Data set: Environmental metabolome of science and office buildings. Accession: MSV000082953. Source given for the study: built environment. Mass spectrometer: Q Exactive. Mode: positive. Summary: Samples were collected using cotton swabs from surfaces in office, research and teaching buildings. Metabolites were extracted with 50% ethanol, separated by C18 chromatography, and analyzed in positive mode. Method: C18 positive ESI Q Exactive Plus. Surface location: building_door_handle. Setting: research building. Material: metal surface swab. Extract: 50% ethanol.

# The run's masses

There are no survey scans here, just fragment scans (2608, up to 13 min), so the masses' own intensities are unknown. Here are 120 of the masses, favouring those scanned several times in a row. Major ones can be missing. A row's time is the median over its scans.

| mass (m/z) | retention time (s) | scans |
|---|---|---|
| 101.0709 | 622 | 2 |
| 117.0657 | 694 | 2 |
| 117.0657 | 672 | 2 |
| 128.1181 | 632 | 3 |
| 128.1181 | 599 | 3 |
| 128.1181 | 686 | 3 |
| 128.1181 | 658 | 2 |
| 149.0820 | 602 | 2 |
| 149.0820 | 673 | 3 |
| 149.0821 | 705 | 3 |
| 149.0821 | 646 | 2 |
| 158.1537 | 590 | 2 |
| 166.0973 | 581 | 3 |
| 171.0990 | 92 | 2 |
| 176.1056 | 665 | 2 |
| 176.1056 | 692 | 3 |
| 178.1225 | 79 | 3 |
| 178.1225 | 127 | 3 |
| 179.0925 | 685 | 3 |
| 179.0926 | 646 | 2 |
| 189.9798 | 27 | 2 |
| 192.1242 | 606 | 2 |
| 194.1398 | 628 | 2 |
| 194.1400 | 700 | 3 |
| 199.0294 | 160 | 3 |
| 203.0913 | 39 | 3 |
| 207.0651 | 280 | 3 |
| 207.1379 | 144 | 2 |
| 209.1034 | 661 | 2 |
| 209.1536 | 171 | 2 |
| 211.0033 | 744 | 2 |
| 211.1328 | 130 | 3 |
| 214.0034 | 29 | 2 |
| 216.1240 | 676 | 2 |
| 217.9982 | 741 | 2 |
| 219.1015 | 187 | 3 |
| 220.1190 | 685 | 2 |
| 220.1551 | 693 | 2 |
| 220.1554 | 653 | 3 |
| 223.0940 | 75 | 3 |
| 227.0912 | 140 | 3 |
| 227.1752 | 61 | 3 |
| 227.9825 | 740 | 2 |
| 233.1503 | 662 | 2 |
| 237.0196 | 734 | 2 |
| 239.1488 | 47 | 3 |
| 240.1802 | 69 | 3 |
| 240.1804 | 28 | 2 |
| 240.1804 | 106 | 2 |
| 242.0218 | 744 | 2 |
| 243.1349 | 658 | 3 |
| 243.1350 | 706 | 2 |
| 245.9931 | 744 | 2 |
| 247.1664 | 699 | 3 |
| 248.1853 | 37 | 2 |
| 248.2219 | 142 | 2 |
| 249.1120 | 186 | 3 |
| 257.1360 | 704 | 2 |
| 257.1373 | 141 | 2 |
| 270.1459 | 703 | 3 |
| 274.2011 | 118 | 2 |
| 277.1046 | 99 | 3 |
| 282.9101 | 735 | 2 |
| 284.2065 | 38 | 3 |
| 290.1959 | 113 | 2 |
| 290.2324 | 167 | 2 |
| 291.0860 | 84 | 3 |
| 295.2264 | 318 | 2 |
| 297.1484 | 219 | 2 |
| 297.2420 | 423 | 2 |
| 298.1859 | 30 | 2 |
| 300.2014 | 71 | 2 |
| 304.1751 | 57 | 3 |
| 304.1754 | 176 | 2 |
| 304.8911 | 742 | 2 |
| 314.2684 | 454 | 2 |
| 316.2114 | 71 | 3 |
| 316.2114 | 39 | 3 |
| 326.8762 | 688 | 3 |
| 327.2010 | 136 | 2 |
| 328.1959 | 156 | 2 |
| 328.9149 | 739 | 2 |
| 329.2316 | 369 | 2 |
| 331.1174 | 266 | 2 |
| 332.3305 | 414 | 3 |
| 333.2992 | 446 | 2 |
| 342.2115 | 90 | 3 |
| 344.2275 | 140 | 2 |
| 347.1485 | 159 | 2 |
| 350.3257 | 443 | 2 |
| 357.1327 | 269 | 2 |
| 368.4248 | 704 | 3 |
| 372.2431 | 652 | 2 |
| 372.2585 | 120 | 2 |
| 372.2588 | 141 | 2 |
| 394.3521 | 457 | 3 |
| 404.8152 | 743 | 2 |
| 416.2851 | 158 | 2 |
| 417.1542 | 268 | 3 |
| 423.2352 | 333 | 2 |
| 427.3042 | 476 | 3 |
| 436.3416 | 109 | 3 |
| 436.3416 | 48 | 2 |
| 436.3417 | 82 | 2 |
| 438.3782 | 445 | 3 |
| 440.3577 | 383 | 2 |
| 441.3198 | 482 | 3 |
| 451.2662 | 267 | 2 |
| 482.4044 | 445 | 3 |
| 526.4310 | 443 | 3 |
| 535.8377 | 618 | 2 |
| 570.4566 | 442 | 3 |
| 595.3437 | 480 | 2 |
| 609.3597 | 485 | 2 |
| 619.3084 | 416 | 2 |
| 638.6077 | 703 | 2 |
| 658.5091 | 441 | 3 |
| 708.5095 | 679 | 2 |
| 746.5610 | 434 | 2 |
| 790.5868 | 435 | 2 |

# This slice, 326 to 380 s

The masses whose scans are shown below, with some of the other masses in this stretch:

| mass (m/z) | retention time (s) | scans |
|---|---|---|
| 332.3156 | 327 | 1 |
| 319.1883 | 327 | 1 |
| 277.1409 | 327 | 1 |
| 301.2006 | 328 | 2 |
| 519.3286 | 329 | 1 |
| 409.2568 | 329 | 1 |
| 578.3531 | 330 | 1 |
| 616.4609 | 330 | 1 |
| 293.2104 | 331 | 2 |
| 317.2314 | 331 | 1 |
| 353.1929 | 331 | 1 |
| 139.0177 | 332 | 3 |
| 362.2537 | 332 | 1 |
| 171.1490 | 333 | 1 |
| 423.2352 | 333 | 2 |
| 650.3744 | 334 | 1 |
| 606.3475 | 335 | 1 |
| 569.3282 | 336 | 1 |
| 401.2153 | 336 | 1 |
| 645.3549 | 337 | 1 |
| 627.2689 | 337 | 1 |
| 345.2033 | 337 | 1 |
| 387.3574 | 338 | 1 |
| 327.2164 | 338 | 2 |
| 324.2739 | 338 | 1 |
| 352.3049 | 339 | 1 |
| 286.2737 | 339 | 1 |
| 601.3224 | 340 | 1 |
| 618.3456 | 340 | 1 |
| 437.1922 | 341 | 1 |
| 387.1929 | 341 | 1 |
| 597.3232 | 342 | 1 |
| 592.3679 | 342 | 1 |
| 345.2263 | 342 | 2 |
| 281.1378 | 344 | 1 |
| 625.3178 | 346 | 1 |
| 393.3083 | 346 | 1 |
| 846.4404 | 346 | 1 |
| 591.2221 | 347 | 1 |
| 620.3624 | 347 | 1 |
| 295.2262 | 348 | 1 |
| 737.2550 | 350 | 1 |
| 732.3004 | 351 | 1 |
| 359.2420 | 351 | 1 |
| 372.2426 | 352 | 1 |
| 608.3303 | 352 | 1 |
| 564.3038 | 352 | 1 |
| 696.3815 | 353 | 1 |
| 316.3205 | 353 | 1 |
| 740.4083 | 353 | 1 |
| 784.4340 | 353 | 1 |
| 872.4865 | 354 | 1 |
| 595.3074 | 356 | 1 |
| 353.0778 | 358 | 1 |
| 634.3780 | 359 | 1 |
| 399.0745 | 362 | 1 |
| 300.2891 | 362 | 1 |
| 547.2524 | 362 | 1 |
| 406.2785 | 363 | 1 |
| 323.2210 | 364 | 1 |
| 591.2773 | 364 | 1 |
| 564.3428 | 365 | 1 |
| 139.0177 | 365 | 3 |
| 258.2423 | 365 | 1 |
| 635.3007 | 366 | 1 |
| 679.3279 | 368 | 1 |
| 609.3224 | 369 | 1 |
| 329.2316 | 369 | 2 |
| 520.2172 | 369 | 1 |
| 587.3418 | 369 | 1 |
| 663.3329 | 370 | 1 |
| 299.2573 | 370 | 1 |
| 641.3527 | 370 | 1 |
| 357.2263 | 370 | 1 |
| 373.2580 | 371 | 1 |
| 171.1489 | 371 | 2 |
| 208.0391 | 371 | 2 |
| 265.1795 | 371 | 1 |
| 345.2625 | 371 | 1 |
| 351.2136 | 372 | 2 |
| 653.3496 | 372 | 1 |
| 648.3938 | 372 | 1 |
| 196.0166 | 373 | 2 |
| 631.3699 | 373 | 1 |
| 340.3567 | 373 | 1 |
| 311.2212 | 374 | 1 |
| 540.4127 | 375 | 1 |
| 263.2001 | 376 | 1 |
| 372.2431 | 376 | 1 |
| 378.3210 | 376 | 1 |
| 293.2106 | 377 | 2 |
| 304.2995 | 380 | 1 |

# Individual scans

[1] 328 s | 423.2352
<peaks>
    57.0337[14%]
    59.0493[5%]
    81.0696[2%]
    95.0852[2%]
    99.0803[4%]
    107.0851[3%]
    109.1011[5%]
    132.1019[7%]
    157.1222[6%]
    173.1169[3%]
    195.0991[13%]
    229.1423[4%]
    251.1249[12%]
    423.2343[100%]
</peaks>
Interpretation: Ion C21H36NaO7+, likely [M+Na]+ of C21H36O7; structure open. Estimated probability 0.79.
Annotated peaks:
- 423.2343 precursor
- 251.1249 C12H20NaO4+
- 229.1423 C12H21O4+
- 195.0991 C9H16NaO3+
- 173.1169 C9H17O3+
- 157.1222 C9H17O2+
- 109.1011 C8H13+
- 107.0851 C8H11+
- 99.0803 C6H11O+
- 95.0852 C7H11+
- 81.0696 C6H9+
- 59.0493 C3H7O+
- 57.0337 C3H5O+

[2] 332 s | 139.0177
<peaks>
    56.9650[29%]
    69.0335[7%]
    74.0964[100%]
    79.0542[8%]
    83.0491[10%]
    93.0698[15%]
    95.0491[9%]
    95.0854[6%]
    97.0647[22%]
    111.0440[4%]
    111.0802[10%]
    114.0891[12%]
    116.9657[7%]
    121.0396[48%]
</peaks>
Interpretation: Formula: undetermined. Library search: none.

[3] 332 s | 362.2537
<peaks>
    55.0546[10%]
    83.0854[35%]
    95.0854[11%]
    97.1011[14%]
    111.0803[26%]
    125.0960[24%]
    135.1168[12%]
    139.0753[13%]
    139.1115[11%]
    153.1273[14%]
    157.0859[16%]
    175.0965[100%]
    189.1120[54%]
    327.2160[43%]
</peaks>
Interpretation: Ion C18H36NO6+, likely [M+NH4]+ of C18H32O6; structure open. Estimated probability 0.99.
Annotated peaks:
- 327.2160 C18H31O5+ (H2O + NH3 lost)
- 189.1120 C9H17O4+
- 175.0965 C8H15O4+
- 157.0859 C8H13O3+
- 153.1273 C10H17O+
- 139.1115 C9H15O+
- 139.0753 C8H11O2+
- 135.1168 C10H15+
- 125.0960 C8H13O+
- 111.0803 C7H11O+
- 97.1011 C7H13+
- 95.0854 C7H11+
- 83.0854 C6H11+
- 55.0546 C4H7+

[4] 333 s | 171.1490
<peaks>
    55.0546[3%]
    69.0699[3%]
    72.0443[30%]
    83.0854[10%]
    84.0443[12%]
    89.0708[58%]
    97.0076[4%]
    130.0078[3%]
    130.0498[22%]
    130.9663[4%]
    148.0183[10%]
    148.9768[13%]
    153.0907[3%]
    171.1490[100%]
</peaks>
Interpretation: Ion C9H19N2O+, likely [M+H]+ of C9H18N2O; structure open. Estimated probability 0.91.
Ranked candidates for C9H18N2O [M+H]+:
- 3-Cyclohexyl-1,1-dimethylurea, CN(C)C(=O)NC1CCCCC1 (0.14)
- something else (0.86)
Annotated peaks:
- 171.1490 precursor
- 89.0708 C3H9N2O+ (C6H10 lost)
- 84.0443 C4H6NO+ (C5H13N lost)
- 83.0854 C6H11+ (C3H8N2O lost)
- 72.0443 C3H6NO+ (C6H13N lost)
- 69.0699 C5H9+
- 55.0546 C4H7+

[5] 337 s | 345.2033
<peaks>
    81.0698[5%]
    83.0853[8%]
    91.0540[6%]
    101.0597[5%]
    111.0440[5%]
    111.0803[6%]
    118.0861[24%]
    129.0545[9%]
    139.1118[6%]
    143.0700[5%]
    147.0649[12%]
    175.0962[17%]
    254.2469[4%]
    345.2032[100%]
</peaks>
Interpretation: Composition C16H34KO5+; not identified further. Estimated probability 0.93. Class: Organooxygen compounds. This ion alone may not settle the call.
Annotated peaks:
- 345.2032 precursor
- 175.0962 C8H15O4+
- 147.0649 C6H11O4+
- 143.0700 C7H11O3+
- 139.1118 C9H15O+
- 129.0545 C6H9O3+
- 111.0803 C7H11O+
- 111.0440 C6H7O2+
- 101.0597 C5H9O2+
- 91.0540 C7H7+
- 83.0853 C6H11+
- 81.0698 C6H9+

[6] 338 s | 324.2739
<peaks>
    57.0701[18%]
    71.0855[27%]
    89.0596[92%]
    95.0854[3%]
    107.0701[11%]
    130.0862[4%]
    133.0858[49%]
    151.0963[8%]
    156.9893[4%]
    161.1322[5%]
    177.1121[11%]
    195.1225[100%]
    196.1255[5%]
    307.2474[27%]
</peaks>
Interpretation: Tentatively CCCCCCCCOCCOCCOCCOCCO (C16H34O5, [M+NH4]+). Estimated probability 0.65.
Ranked candidates for C16H34O5 [M+NH4]+:
- CCCCCCCCOCCOCCOCCOCCO (0.65)
- something else (0.35)
Annotated peaks:
- 307.2474 C16H35O5+ (NH3 lost)
- 195.1225 C8H19O5+
- 177.1121 C8H17O4+
- 161.1322 C12H17+
- 151.0963 C6H15O4+
- 133.0858 C6H13O3+
- 107.0701 C4H11O3+
- 89.0596 C4H9O2+
- 71.0855 C5H11+
- 57.0701 C4H9+

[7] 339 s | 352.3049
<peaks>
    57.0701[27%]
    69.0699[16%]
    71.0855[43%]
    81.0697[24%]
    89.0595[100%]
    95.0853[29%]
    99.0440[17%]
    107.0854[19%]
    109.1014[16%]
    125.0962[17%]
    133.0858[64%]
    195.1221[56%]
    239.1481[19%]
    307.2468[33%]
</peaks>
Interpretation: Tentatively 2-[2-[2-(2-decoxyethoxy)ethoxy]ethoxy]ethanol, CCCCCCCCCCOCCOCCOCCOCCO or a related isomer (C18H38O5, [M+NH4]+). Estimated probability 0.50. Class: Organooxygen compounds.
Ranked candidates for C18H38O5 [M+NH4]+:
- 2-[2-[2-(2-decoxyethoxy)ethoxy]ethoxy]ethanol, CCCCCCCCCCOCCOCCOCCOCCO (0.44)
- 2-[2-[2-[2-(8-methylnonoxy)ethoxy]ethoxy]ethoxy]ethanol, CC(C)CCCCCCCOCCOCCOCCOCCO (0.04)
- something else (0.52)
Annotated peaks:
- 307.2468 C16H35O5+ (C2H7N lost)
- 195.1221 C8H19O5+
- 125.0962 C8H13O+
- 109.1014 C8H13+
- 107.0854 C8H11+
- 99.0440 C5H7O2+
- 95.0853 C7H11+
- 81.0697 C6H9+
- 71.0855 C5H11+
- 69.0699 C5H9+
- 57.0701 C4H9+

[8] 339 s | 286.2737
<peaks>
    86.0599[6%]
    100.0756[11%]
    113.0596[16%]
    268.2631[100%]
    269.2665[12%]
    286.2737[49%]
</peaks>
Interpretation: Ion C17H36NO2+, likely [M+H]+ of C17H35NO2; structure open. Estimated probability 0.93.
Annotated peaks:
- 286.2737 precursor
- 268.2631 C17H34NO+ (H2O lost)
- 113.0596 C6H9O2+
- 100.0756 C5H10NO+
- 86.0599 C4H8NO+

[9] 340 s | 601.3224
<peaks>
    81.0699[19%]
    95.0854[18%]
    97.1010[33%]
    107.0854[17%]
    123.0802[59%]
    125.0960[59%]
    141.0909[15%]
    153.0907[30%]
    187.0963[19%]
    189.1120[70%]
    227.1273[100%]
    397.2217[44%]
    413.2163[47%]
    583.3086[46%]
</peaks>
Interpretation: Ion C30H49O12+, likely [M+H]+ of C30H48O12; structure open. Estimated probability 0.93.
Annotated peaks:
- 583.3086 C30H47O11+ (H2O lost)
- 413.2163 C21H33O8+
- 397.2217 C21H33O7+
- 227.1273 C12H19O4+
- 189.1120 C9H17O4+
- 187.0963 C9H15O4+
- 153.0907 C9H13O2+
- 141.0909 C8H13O2+
- 125.0960 C8H13O+
- 123.0802 C8H11O+
- 107.0854 C8H11+
- 97.1010 C7H13+
- 95.0854 C7H11+
- 81.0699 C6H9+

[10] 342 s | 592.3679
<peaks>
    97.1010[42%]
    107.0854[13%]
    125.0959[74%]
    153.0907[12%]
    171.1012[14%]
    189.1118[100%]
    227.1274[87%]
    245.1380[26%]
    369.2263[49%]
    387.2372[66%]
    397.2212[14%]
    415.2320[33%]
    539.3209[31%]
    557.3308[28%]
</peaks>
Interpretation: Ion C29H54NO11+, likely [M+NH4]+ of C29H50O11; structure open. Estimated probability 1.00.
Annotated peaks:
- 557.3308 C29H49O10+ (H2O + NH3 lost)
- 539.3209 C29H47O9+ (2 H2O + NH3 lost)
- 415.2320 C21H35O8+
- 387.2372 C20H35O7+
- 369.2263 C20H33O6+
- 245.1380 C12H21O5+
- 227.1274 C12H19O4+
- 189.1118 C9H17O4+
- 171.1012 C9H15O3+
- 153.0907 C9H13O2+
- 125.0959 C8H13O+
- 107.0854 C8H11+
- 97.1010 C7H13+

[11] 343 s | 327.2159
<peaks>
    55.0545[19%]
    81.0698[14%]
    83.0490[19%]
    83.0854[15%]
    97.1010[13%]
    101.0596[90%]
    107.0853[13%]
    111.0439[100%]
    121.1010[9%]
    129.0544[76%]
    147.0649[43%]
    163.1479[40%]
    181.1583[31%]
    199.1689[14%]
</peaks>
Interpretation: Level 3: related to the [M+H-H2O]+ ion of 3-hydroxylauroyl glutamic acid, CCCCCCCCCC(O)CC(=O)NC(CCC(=O)O)C(=O)O, with +CH -N (-0.9952 Da). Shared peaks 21, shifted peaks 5. That gives C18H31O5+. The link is tentative.
Annotated peaks:
- 181.1583 C12H21O+
- 163.1479 C12H19+
- 147.0649 C6H11O4+
- 129.0544 C6H9O3+
- 121.1010 C9H13+
- 107.0853 C8H11+
- 101.0596 C5H9O2+
- 97.1010 C7H13+
- 83.0854 C6H11+
- 83.0490 C5H7O+
- 81.0698 C6H9+
- 55.0545 C4H7+

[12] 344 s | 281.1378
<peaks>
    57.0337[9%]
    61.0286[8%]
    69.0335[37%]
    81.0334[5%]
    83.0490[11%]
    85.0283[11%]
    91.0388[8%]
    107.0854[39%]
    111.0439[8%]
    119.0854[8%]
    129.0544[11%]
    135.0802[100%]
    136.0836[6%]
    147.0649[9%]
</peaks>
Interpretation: Composition C15H21O5+; not identified further. Estimated probability 1.00.
Ranked candidates for C15H22O6 [M+H-H2O]+:
- Cc1ccc(C2OC(CO)C(O)C(C(O)CO)O2)cc1C (0.27)
- Cc1ccc(C2OCC(O)C(C(O)C(O)CO)O2)cc1C (0.09)
- Cc1ccc(C2OCC(O)C(C(O)C(O)CO)O2)c(C)c1 (0.07)
- something else (0.57)
Annotated peaks:
- 147.0649 C6H11O4+
- 135.0802 C9H11O+
- 129.0544 C6H9O3+
- 119.0854 C9H11+
- 111.0439 C6H7O2+
- 107.0854 C8H11+
- 91.0388 C3H7O3+
- 85.0283 C4H5O2+
- 83.0490 C5H7O+
- 81.0334 C5H5O+
- 69.0335 C4H5O+
- 61.0286 C2H5O2+
- 57.0337 C3H5O+

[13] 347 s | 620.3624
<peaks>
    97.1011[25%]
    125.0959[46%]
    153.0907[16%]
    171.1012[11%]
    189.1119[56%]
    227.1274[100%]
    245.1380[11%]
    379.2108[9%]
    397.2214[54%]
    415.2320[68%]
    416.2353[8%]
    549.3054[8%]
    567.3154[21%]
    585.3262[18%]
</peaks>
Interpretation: Tentative composition C30H54NO12+.
Annotated peaks:
- 585.3262 C30H49O11+ (H2O + NH3 lost)
- 567.3154 C30H47O10+ (2 H2O + NH3 lost)
- 549.3054 C30H45O9+
- 415.2320 C21H35O8+
- 397.2214 C21H33O7+
- 245.1380 C12H21O5+
- 227.1274 C12H19O4+
- 189.1119 C9H17O4+
- 171.1012 C9H15O3+
- 153.0907 C9H13O2+
- 125.0959 C8H13O+
- 97.1011 C7H13+

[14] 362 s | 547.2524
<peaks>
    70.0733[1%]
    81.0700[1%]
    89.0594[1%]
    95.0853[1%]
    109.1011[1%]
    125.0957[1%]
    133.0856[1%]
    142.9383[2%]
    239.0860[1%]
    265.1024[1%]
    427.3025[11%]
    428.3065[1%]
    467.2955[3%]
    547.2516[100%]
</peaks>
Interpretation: Precursor loses SO3 to 467.2955. By mass alone: 133.0856 C6H13O3+, 109.1011 C8H13+, 95.0853 C7H11+, 89.0594 C4H9O2+, 81.0700 C6H9+. Formula: undetermined. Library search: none.

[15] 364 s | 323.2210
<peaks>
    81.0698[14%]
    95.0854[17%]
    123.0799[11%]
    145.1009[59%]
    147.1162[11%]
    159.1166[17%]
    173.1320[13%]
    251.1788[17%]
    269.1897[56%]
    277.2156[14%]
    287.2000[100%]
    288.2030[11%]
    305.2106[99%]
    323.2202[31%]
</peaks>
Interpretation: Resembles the [M+H-H2O]+ spectrum of aphidicolin (CC1(CO)C(O)CCC2(C)C1CCC1CC3CC12CCC3(O)CO, m/z 321.2424); the precursor differs by +O -CH2. (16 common, 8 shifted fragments) Ion formula C19H31O4+. The link is tentative.
Annotated peaks:
- 323.2202 precursor
- 305.2106 C19H29O3+ (H2O lost)
- 287.2000 C19H27O2+ (2 H2O lost)
- 269.1897 C19H25O+ (3 H2O lost)
- 173.1320 C13H17+
- 159.1166 C12H15+
- 147.1162 C11H15+
- 145.1009 C11H13+
- 123.0799 C8H11O+
- 95.0854 C7H11+
- 81.0698 C6H9+

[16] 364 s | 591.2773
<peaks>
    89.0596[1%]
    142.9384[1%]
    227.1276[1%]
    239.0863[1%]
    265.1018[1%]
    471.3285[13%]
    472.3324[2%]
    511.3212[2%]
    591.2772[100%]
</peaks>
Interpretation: Precursor loses SO3 to 511.3212. By mass alone: 89.0596 C4H9O2+. Formula: undetermined. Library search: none.

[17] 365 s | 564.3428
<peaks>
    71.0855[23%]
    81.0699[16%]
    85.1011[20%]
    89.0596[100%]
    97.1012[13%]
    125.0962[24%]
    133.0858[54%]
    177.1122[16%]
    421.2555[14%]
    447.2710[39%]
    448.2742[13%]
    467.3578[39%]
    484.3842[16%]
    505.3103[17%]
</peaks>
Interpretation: By mass alone: 133.0858 C6H13O3+, 125.0962 C8H13O+, 97.1012 C7H13+, 89.0596 C4H9O2+, 85.1011 C6H13+, 81.0699 C6H9+, 71.0855 C5H11+. Formula: undetermined. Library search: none.

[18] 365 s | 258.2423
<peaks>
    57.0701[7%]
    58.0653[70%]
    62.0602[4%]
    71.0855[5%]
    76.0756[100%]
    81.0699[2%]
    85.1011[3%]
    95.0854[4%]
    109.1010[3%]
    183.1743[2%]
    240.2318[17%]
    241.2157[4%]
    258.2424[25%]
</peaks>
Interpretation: Ion C15H32NO2+, likely [M+H]+ of C15H31NO2; structure open. Estimated probability 0.99.
Annotated peaks:
- 258.2424 precursor
- 241.2157 C15H29O2+ (NH3 lost)
- 240.2318 C15H30NO+ (H2O lost)
- 95.0854 C7H11+
- 76.0756 C3H10NO+
- 71.0855 C5H11+
- 62.0602 C2H8NO+
- 58.0653 C3H8N+
- 57.0701 C4H9+

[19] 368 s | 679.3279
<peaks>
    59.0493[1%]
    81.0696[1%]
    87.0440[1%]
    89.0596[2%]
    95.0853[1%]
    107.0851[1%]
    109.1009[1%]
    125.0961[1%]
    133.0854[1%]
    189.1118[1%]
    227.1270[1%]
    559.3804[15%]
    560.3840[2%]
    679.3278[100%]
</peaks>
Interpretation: By mass alone: 125.0961 C8H13O+, 109.1009 C8H13+, 107.0851 C8H11+, 95.0853 C7H11+, 89.0596 C4H9O2+, 87.0440 C4H7O2+, 59.0493 C3H7O+. Formula: undetermined. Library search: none.

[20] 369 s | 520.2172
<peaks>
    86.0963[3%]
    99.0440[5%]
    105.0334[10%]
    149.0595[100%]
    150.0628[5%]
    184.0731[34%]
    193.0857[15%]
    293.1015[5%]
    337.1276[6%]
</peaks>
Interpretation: Formula C26H30O10 ([M+NH4]+), rings plus double bonds: 12. No structure assigned.
Annotated peaks:
- 337.1276 C17H21O7+
- 293.1015 C15H17O6+
- 193.0857 C11H13O3+
- 149.0595 C9H9O2+
- 105.0334 C7H5O+
- 99.0440 C5H7O2+

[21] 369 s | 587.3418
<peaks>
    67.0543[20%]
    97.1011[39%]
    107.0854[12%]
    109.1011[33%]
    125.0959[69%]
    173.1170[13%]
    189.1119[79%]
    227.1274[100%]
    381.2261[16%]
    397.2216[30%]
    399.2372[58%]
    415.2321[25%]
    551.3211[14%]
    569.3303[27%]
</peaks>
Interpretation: Tentative composition C30H51O11+.
Annotated peaks:
- 569.3303 C30H49O10+ (H2O lost)
- 551.3211 C30H47O9+ (2 H2O lost)
- 415.2321 C21H35O8+
- 399.2372 C21H35O7+
- 397.2216 C21H33O7+
- 381.2261 C21H33O6+
- 227.1274 C12H19O4+
- 189.1119 C9H17O4+
- 173.1170 C9H17O3+
- 125.0959 C8H13O+
- 109.1011 C8H13+
- 107.0854 C8H11+
- 97.1011 C7H13+
- 67.0543 C5H7+

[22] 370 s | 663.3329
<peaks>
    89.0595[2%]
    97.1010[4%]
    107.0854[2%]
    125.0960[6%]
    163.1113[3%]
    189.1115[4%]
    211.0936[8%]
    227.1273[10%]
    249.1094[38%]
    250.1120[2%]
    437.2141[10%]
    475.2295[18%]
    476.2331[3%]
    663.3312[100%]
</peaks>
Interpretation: Ion C33H52NaO12+, likely [M+Na]+ of C33H52O12; structure open. This ion alone may not settle the call. Estimated probability 0.80.
Annotated peaks:
- 663.3312 precursor
- 475.2295 C24H36NaO8+
- 437.2141 C21H34NaO8+
- 249.1094 C12H18NaO4+
- 227.1273 C12H19O4+
- 211.0936 C9H16NaO4+
- 189.1115 C9H17O4+
- 163.1113 C11H15O+
- 125.0960 C8H13O+
- 107.0854 C8H11+
- 97.1010 C7H13+
- 89.0595 C4H9O2+

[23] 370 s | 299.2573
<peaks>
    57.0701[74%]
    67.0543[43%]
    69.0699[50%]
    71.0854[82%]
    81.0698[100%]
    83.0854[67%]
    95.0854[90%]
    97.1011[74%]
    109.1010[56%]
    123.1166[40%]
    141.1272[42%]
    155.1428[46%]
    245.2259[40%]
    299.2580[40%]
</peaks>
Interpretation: Composition C18H35O3+; not identified further. Estimated probability 1.00.
Annotated peaks:
- 299.2580 precursor
- 245.2259 C18H29+ (3 H2O lost)
- 155.1428 C10H19O+
- 141.1272 C9H17O+
- 123.1166 C9H15+
- 109.1010 C8H13+
- 97.1011 C7H13+
- 95.0854 C7H11+
- 83.0854 C6H11+
- 81.0698 C6H9+
- 71.0854 C5H11+
- 69.0699 C5H9+
- 67.0543 C5H7+
- 57.0701 C4H9+

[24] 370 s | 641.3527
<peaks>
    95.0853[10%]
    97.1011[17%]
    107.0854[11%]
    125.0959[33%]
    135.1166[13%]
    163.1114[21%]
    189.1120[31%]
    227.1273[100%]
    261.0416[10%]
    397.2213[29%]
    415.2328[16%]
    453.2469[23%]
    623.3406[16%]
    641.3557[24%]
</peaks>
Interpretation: Comes out with scan 22, and together they fit one molecule, C33H52O12, as [M+Na]+ there and [M+H]+ here. That would make the ion C33H53O12+.
Annotated peaks:
- 641.3557 precursor
- 623.3406 C33H51O11+ (H2O lost)
- 453.2469 C24H37O8+
- 415.2328 C21H35O8+
- 397.2213 C21H33O7+
- 227.1273 C12H19O4+
- 189.1120 C9H17O4+
- 163.1114 C11H15O+
- 135.1166 C10H15+
- 125.0959 C8H13O+
- 107.0854 C8H11+
- 97.1011 C7H13+
- 95.0853 C7H11+

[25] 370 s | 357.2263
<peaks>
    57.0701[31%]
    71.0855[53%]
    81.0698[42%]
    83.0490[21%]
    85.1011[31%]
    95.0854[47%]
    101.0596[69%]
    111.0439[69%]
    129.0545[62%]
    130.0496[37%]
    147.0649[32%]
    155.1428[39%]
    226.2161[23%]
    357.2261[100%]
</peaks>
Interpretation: Tentative composition C19H33O6+. This spectrum alone may not be enough to confirm it. Estimated probability 0.51.
Annotated peaks:
- 357.2261 precursor
- 155.1428 C10H19O+
- 147.0649 C6H11O4+
- 129.0545 C6H9O3+
- 111.0439 C6H7O2+
- 101.0596 C5H9O2+
- 95.0854 C7H11+
- 85.1011 C6H13+
- 83.0490 C5H7O+
- 81.0698 C6H9+
- 71.0855 C5H11+
- 57.0701 C4H9+

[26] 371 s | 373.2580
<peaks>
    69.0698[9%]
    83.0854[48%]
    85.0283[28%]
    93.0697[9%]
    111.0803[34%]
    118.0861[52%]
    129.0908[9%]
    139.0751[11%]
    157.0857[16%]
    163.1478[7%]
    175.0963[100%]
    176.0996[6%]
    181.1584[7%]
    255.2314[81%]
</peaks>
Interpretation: Ion C20H37O6+, likely [M+H]+ of C20H36O6; structure open. Estimated probability 0.96. Class: Fatty Acyls.
Ranked candidates for C20H36O6 [M+H]+:
- O=C(O)CCCCCCCCCCCOC(=O)CCCCCCC(=O)O (in silico) (0.09)
- CCCCCCCCCCC(OC(=O)CCCCCCC(=O)O)C(=O)O (in silico) (0.03)
- something else (0.88)
Annotated peaks:
- 255.2314 C16H31O2+
- 181.1584 C12H21O+
- 175.0963 C8H15O4+
- 163.1478 C12H19+
- 157.0857 C8H13O3+
- 139.0751 C8H11O2+
- 129.0908 C7H13O2+
- 111.0803 C7H11O+
- 93.0697 C7H9+
- 85.0283 C4H5O2+
- 83.0854 C6H11+
- 69.0698 C5H9+

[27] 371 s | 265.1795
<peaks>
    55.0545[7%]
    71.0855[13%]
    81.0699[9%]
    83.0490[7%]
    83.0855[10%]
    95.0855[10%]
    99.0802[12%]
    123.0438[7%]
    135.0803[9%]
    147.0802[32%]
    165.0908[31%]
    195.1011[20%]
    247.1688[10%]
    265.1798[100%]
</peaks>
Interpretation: Composition C16H25O3+; not identified further. Estimated probability 1.00.
Annotated peaks:
- 265.1798 precursor
- 247.1688 C16H23O2+ (H2O lost)
- 195.1011 C11H15O3+ (C5H10 lost)
- 165.0908 C10H13O2+
- 147.0802 C10H11O+
- 135.0803 C9H11O+
- 123.0438 C7H7O2+
- 99.0802 C6H11O+
- 95.0855 C7H11+
- 83.0855 C6H11+
- 83.0490 C5H7O+
- 81.0699 C6H9+
- 71.0855 C5H11+
- 55.0545 C4H7+

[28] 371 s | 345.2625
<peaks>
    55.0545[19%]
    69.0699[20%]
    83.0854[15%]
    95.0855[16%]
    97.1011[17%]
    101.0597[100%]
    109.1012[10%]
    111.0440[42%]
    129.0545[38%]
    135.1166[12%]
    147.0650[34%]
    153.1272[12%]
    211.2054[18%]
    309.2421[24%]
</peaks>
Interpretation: Ion C19H37O5+, likely [M+H]+ of C19H36O5; structure open. Estimated probability 0.96.
Annotated peaks:
- 309.2421 C19H33O3+ (2 H2O lost)
- 211.2054 C14H27O+
- 153.1272 C10H17O+
- 147.0650 C6H11O4+
- 135.1166 C10H15+
- 129.0545 C6H9O3+
- 111.0440 C6H7O2+
- 109.1012 C8H13+
- 101.0597 C5H9O2+
- 97.1011 C7H13+
- 95.0855 C7H11+
- 83.0854 C6H11+
- 69.0699 C5H9+
- 55.0545 C4H7+

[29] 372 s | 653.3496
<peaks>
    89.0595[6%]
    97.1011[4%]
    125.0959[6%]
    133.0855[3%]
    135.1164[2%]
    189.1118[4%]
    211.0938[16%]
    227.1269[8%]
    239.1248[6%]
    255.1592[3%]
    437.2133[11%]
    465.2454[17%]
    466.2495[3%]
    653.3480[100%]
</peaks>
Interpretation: Ion C32H54NaO12+, likely [M+Na]+ of C32H54O12; structure open. Estimated probability 0.76.
Annotated peaks:
- 653.3480 precursor
- 465.2454 C23H38NaO8+
- 437.2133 C21H34NaO8+
- 255.1592 C14H23O4+
- 239.1248 C11H20NaO4+
- 227.1269 C12H19O4+
- 211.0938 C9H16NaO4+
- 189.1118 C9H17O4+
- 135.1164 C10H15+
- 133.0855 C6H13O3+
- 125.0959 C8H13O+
- 97.1011 C7H13+
- 89.0595 C4H9O2+

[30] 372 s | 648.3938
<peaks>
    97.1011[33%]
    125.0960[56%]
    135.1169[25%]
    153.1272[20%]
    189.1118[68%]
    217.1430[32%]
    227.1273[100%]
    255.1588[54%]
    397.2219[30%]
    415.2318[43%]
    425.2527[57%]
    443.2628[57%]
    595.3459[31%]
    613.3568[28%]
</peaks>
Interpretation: Comes out with scan 29, and together they fit one molecule, C32H54O12, as [M+Na]+ there and [M+NH4]+ here. So this ion is probably C32H58NO12+.
Annotated peaks:
- 613.3568 C32H53O11+ (H2O + NH3 lost)
- 595.3459 C32H51O10+ (2 H2O + NH3 lost)
- 443.2628 C23H39O8+
- 425.2527 C23H37O7+
- 415.2318 C21H35O8+
- 397.2219 C21H33O7+
- 255.1588 C14H23O4+
- 227.1273 C12H19O4+
- 217.1430 C11H21O4+
- 189.1118 C9H17O4+
- 153.1272 C10H17O+
- 135.1169 C10H15+
- 125.0960 C8H13O+
- 97.1011 C7H13+

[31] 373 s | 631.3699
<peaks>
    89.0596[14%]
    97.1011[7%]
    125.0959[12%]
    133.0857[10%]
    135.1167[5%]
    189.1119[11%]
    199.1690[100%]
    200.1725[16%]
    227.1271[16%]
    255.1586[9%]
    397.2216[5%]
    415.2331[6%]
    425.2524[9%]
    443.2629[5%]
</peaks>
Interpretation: Appears at about the same time as scan 29, and together they fit one molecule, C32H54O12, as [M+Na]+ there and [M+H]+ here. That would make the ion C32H55O12+.
Annotated peaks:
- 443.2629 C23H39O8+
- 425.2524 C23H37O7+
- 415.2331 C21H35O8+
- 397.2216 C21H33O7+
- 255.1586 C14H23O4+
- 227.1271 C12H19O4+
- 199.1690 C12H23O2+
- 189.1119 C9H17O4+
- 135.1167 C10H15+
- 133.0857 C6H13O3+
- 125.0959 C8H13O+
- 97.1011 C7H13+
- 89.0596 C4H9O2+

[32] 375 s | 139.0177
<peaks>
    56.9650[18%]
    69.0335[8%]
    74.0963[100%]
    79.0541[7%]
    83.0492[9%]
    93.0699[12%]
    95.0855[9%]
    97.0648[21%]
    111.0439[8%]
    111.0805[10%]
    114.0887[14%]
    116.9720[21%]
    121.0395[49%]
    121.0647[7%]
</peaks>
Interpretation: Formula: undetermined. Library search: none.

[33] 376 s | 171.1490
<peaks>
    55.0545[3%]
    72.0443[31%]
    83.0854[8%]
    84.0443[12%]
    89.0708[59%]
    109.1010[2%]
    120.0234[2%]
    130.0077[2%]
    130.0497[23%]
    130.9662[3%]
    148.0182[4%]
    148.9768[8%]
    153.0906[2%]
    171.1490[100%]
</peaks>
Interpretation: Ion C9H19N2O+, likely [M+H]+ of C9H18N2O; structure open. Estimated probability 0.91.
Ranked candidates for C9H18N2O [M+H]+:
- 3-Cyclohexyl-1,1-dimethylurea, CN(C)C(=O)NC1CCCCC1 (0.14)
- something else (0.86)
Annotated peaks:
- 171.1490 precursor
- 89.0708 C3H9N2O+ (C6H10 lost)
- 84.0443 C4H6NO+ (C5H13N lost)
- 83.0854 C6H11+ (C3H8N2O lost)
- 72.0443 C3H6NO+ (C6H13N lost)
- 55.0545 C4H7+

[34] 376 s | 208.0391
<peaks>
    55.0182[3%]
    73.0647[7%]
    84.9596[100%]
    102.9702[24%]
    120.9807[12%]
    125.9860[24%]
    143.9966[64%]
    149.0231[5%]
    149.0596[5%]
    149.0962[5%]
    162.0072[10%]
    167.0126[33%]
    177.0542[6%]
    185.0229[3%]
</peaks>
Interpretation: Likely calcium adduct ion: CaC7H10N3O2+. Estimated probability 0.63.

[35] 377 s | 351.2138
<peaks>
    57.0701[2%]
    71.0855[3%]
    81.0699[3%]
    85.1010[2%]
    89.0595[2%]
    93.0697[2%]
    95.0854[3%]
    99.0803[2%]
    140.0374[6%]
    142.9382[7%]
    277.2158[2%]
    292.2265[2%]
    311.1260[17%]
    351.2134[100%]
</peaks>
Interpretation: Ion C18H32NaO5+, likely [M+Na]+ of C18H32O5; structure open.

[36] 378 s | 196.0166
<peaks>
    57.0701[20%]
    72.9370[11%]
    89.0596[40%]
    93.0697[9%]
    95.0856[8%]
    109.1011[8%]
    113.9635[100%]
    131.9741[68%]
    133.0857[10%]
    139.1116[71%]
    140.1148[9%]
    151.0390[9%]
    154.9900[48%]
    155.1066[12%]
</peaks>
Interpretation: Likely iron adduct ion: FeC6H10N3O+. This scan alone may not settle the call. Estimated probability 0.72.

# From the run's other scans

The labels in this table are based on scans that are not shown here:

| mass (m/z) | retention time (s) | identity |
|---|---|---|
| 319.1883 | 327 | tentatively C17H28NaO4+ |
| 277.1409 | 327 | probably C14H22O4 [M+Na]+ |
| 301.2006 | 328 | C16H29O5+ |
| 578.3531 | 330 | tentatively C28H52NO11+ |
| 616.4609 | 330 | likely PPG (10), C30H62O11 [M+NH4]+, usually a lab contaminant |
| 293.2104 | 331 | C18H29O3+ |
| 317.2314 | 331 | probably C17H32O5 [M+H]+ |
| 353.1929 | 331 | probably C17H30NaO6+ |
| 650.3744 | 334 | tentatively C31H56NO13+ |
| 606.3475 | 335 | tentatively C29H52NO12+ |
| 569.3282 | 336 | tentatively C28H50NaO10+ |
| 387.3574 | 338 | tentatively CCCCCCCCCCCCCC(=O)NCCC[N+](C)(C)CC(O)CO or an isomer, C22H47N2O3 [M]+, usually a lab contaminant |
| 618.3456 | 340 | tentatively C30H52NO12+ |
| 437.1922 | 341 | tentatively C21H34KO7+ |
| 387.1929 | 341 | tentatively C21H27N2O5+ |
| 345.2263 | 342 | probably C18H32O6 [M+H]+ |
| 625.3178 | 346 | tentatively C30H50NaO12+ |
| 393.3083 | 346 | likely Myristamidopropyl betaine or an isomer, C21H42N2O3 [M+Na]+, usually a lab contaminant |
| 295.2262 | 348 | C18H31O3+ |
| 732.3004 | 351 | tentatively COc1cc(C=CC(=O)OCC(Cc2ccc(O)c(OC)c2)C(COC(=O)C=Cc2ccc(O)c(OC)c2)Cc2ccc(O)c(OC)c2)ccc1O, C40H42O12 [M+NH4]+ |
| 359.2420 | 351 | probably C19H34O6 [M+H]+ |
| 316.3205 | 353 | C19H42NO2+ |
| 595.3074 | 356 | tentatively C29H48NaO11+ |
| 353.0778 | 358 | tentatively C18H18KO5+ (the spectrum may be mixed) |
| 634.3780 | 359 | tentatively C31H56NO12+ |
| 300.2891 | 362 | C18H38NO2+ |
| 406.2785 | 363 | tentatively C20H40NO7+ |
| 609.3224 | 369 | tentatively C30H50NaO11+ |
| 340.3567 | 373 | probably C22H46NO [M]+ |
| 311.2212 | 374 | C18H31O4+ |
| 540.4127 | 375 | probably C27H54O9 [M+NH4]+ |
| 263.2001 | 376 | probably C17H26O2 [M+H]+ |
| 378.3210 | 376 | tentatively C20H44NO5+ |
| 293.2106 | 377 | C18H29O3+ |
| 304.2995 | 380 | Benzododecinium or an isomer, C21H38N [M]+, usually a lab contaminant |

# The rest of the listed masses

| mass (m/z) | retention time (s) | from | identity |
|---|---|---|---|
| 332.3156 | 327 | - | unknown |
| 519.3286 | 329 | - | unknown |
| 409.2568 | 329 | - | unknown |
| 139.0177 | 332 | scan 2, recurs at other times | unknown (perhaps background, or a peak's tail) |
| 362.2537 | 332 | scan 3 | probably C18H32O6 [M+NH4]+ |
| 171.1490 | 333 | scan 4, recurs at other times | probably C9H18N2O [M+H]+ (perhaps background, or a peak's tail) |
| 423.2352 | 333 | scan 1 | probably C21H36O7 [M+Na]+ |
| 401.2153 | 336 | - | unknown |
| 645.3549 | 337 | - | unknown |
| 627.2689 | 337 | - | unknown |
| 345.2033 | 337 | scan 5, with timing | probably [M+K]+ of the molecule that gives 324.2739 (tentatively CCCCCCCCOCCOCCOCCOCCO), usually a lab contaminant |
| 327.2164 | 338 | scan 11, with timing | probably [M+H-H2O]+ of the molecule that gives 345.2263 (C18H32O6) |
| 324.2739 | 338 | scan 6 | tentatively CCCCCCCCOCCOCCOCCOCCO, C16H34O5 [M+NH4]+, usually a lab contaminant |
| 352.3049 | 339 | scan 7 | tentatively 2-[2-[2-(2-decoxyethoxy)ethoxy]ethoxy]ethanol or an isomer, C18H38O5 [M+NH4]+, usually a lab contaminant |
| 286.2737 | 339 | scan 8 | probably C17H35NO2 [M+H]+ |
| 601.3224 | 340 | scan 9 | probably C30H48O12 [M+H]+ |
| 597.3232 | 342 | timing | probably [M+Na]+ of the molecule that gives 592.3679 (C29H50O11) |
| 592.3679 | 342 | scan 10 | probably C29H50O11 [M+NH4]+ |
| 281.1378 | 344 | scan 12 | C15H21O5+ |
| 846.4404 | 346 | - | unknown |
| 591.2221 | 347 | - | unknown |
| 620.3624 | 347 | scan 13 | tentatively C30H54NO12+ |
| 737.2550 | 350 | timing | probably [M+Na]+ of the molecule that gives 732.3004 (C40H42O12) |
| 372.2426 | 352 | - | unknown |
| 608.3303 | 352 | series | likely an ethoxylated polymer, in a series 44.026 Da apart in neutral mass |
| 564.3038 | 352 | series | likely an ethoxylated polymer, in a series 44.026 Da apart in neutral mass |
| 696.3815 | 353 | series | likely an ethoxylated polymer, in a series 44.026 Da apart in neutral mass |
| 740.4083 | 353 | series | likely an ethoxylated polymer, in a series 44.026 Da apart in neutral mass |
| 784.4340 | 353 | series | likely an ethoxylated polymer, in a series 44.026 Da apart in neutral mass |
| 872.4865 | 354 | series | likely an ethoxylated polymer, in a series 44.026 Da apart in neutral mass |
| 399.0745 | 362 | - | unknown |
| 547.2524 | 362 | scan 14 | unknown |
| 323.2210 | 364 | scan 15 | C19H31O4+ |
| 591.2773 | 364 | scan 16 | unknown |
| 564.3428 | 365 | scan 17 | unknown |
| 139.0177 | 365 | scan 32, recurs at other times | unknown (perhaps background, or a peak's tail) |
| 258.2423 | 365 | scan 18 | probably C15H31NO2 [M+H]+ |
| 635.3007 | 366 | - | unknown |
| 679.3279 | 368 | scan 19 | unknown |
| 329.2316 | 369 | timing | probably [M+H]+ of the molecule that gives 351.2136 (C18H32O5) |
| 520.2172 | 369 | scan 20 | probably C26H30O10 [M+NH4]+ |
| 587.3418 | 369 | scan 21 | tentatively C30H51O11+ |
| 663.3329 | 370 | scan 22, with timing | probably [M+Na]+ of the molecule that gives 641.3527 (C33H52O12) |
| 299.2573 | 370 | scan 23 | C18H35O3+ |
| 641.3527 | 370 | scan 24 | probably C33H52O12 [M+H]+ |
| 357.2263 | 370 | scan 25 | tentatively C19H33O6+ |
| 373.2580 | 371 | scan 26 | probably C20H36O6 [M+H]+ |
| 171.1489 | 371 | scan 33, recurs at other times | probably C9H18N2O [M+H]+ (perhaps background, or a peak's tail) |
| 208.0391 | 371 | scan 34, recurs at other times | probably a calcium adduct ion (perhaps background, or a peak's tail) |
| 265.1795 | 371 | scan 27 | C16H25O3+ |
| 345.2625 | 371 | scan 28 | probably C19H36O5 [M+H]+ |
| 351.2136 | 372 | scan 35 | probably C18H32O5 [M+Na]+ |
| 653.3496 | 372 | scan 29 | probably C32H54O12 [M+Na]+ |
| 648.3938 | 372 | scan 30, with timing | probably [M+NH4]+ of the molecule that gives 653.3496 (C32H54O12) |
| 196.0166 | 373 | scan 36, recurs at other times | probably an iron adduct ion (perhaps background, or a peak's tail) |
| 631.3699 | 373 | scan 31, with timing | probably [M+H]+ of the molecule that gives 653.3496 (C32H54O12) |
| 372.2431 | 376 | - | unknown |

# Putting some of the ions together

- At 338 s, 2 masses probably come from one molecule, tentatively CCCCCCCCOCCOCCOCCOCCO (C16H34O5), usually a lab contaminant: 324.2739 [M+NH4]+ and 345.2033 [M+K]+.
- At 342 s, 2 masses probably come from one molecule, C29H50O11: 592.3679 [M+NH4]+ and 597.3232 [M+Na]+.
- At 342 s, 2 masses probably come from one molecule, C18H32O6: 345.2263 [M+H]+ and 327.2164 [M+H-H2O]+.
- At 351 s, 2 masses probably come from one molecule, tentatively COc1cc(C=CC(=O)OCC(Cc2ccc(O)c(OC)c2)C(COC(=O)C=Cc2ccc(O)c(OC)c2)Cc2ccc(O)c(OC)c2)ccc1O (C40H42O12): 732.3004 [M+NH4]+ and 737.2550 [M+Na]+.
- At 370 s, 2 masses probably come from one molecule, C33H52O12: 641.3527 [M+H]+ and 663.3329 [M+Na]+.
- At 372 s, 2 masses probably come from one molecule, C18H32O5: 351.2136 [M+Na]+ and 329.2316 [M+H]+.
- At 372 s, 3 masses probably come from one molecule, C32H54O12: 653.3496 [M+Na]+, 631.3699 [M+H]+ and 648.3938 [M+NH4]+.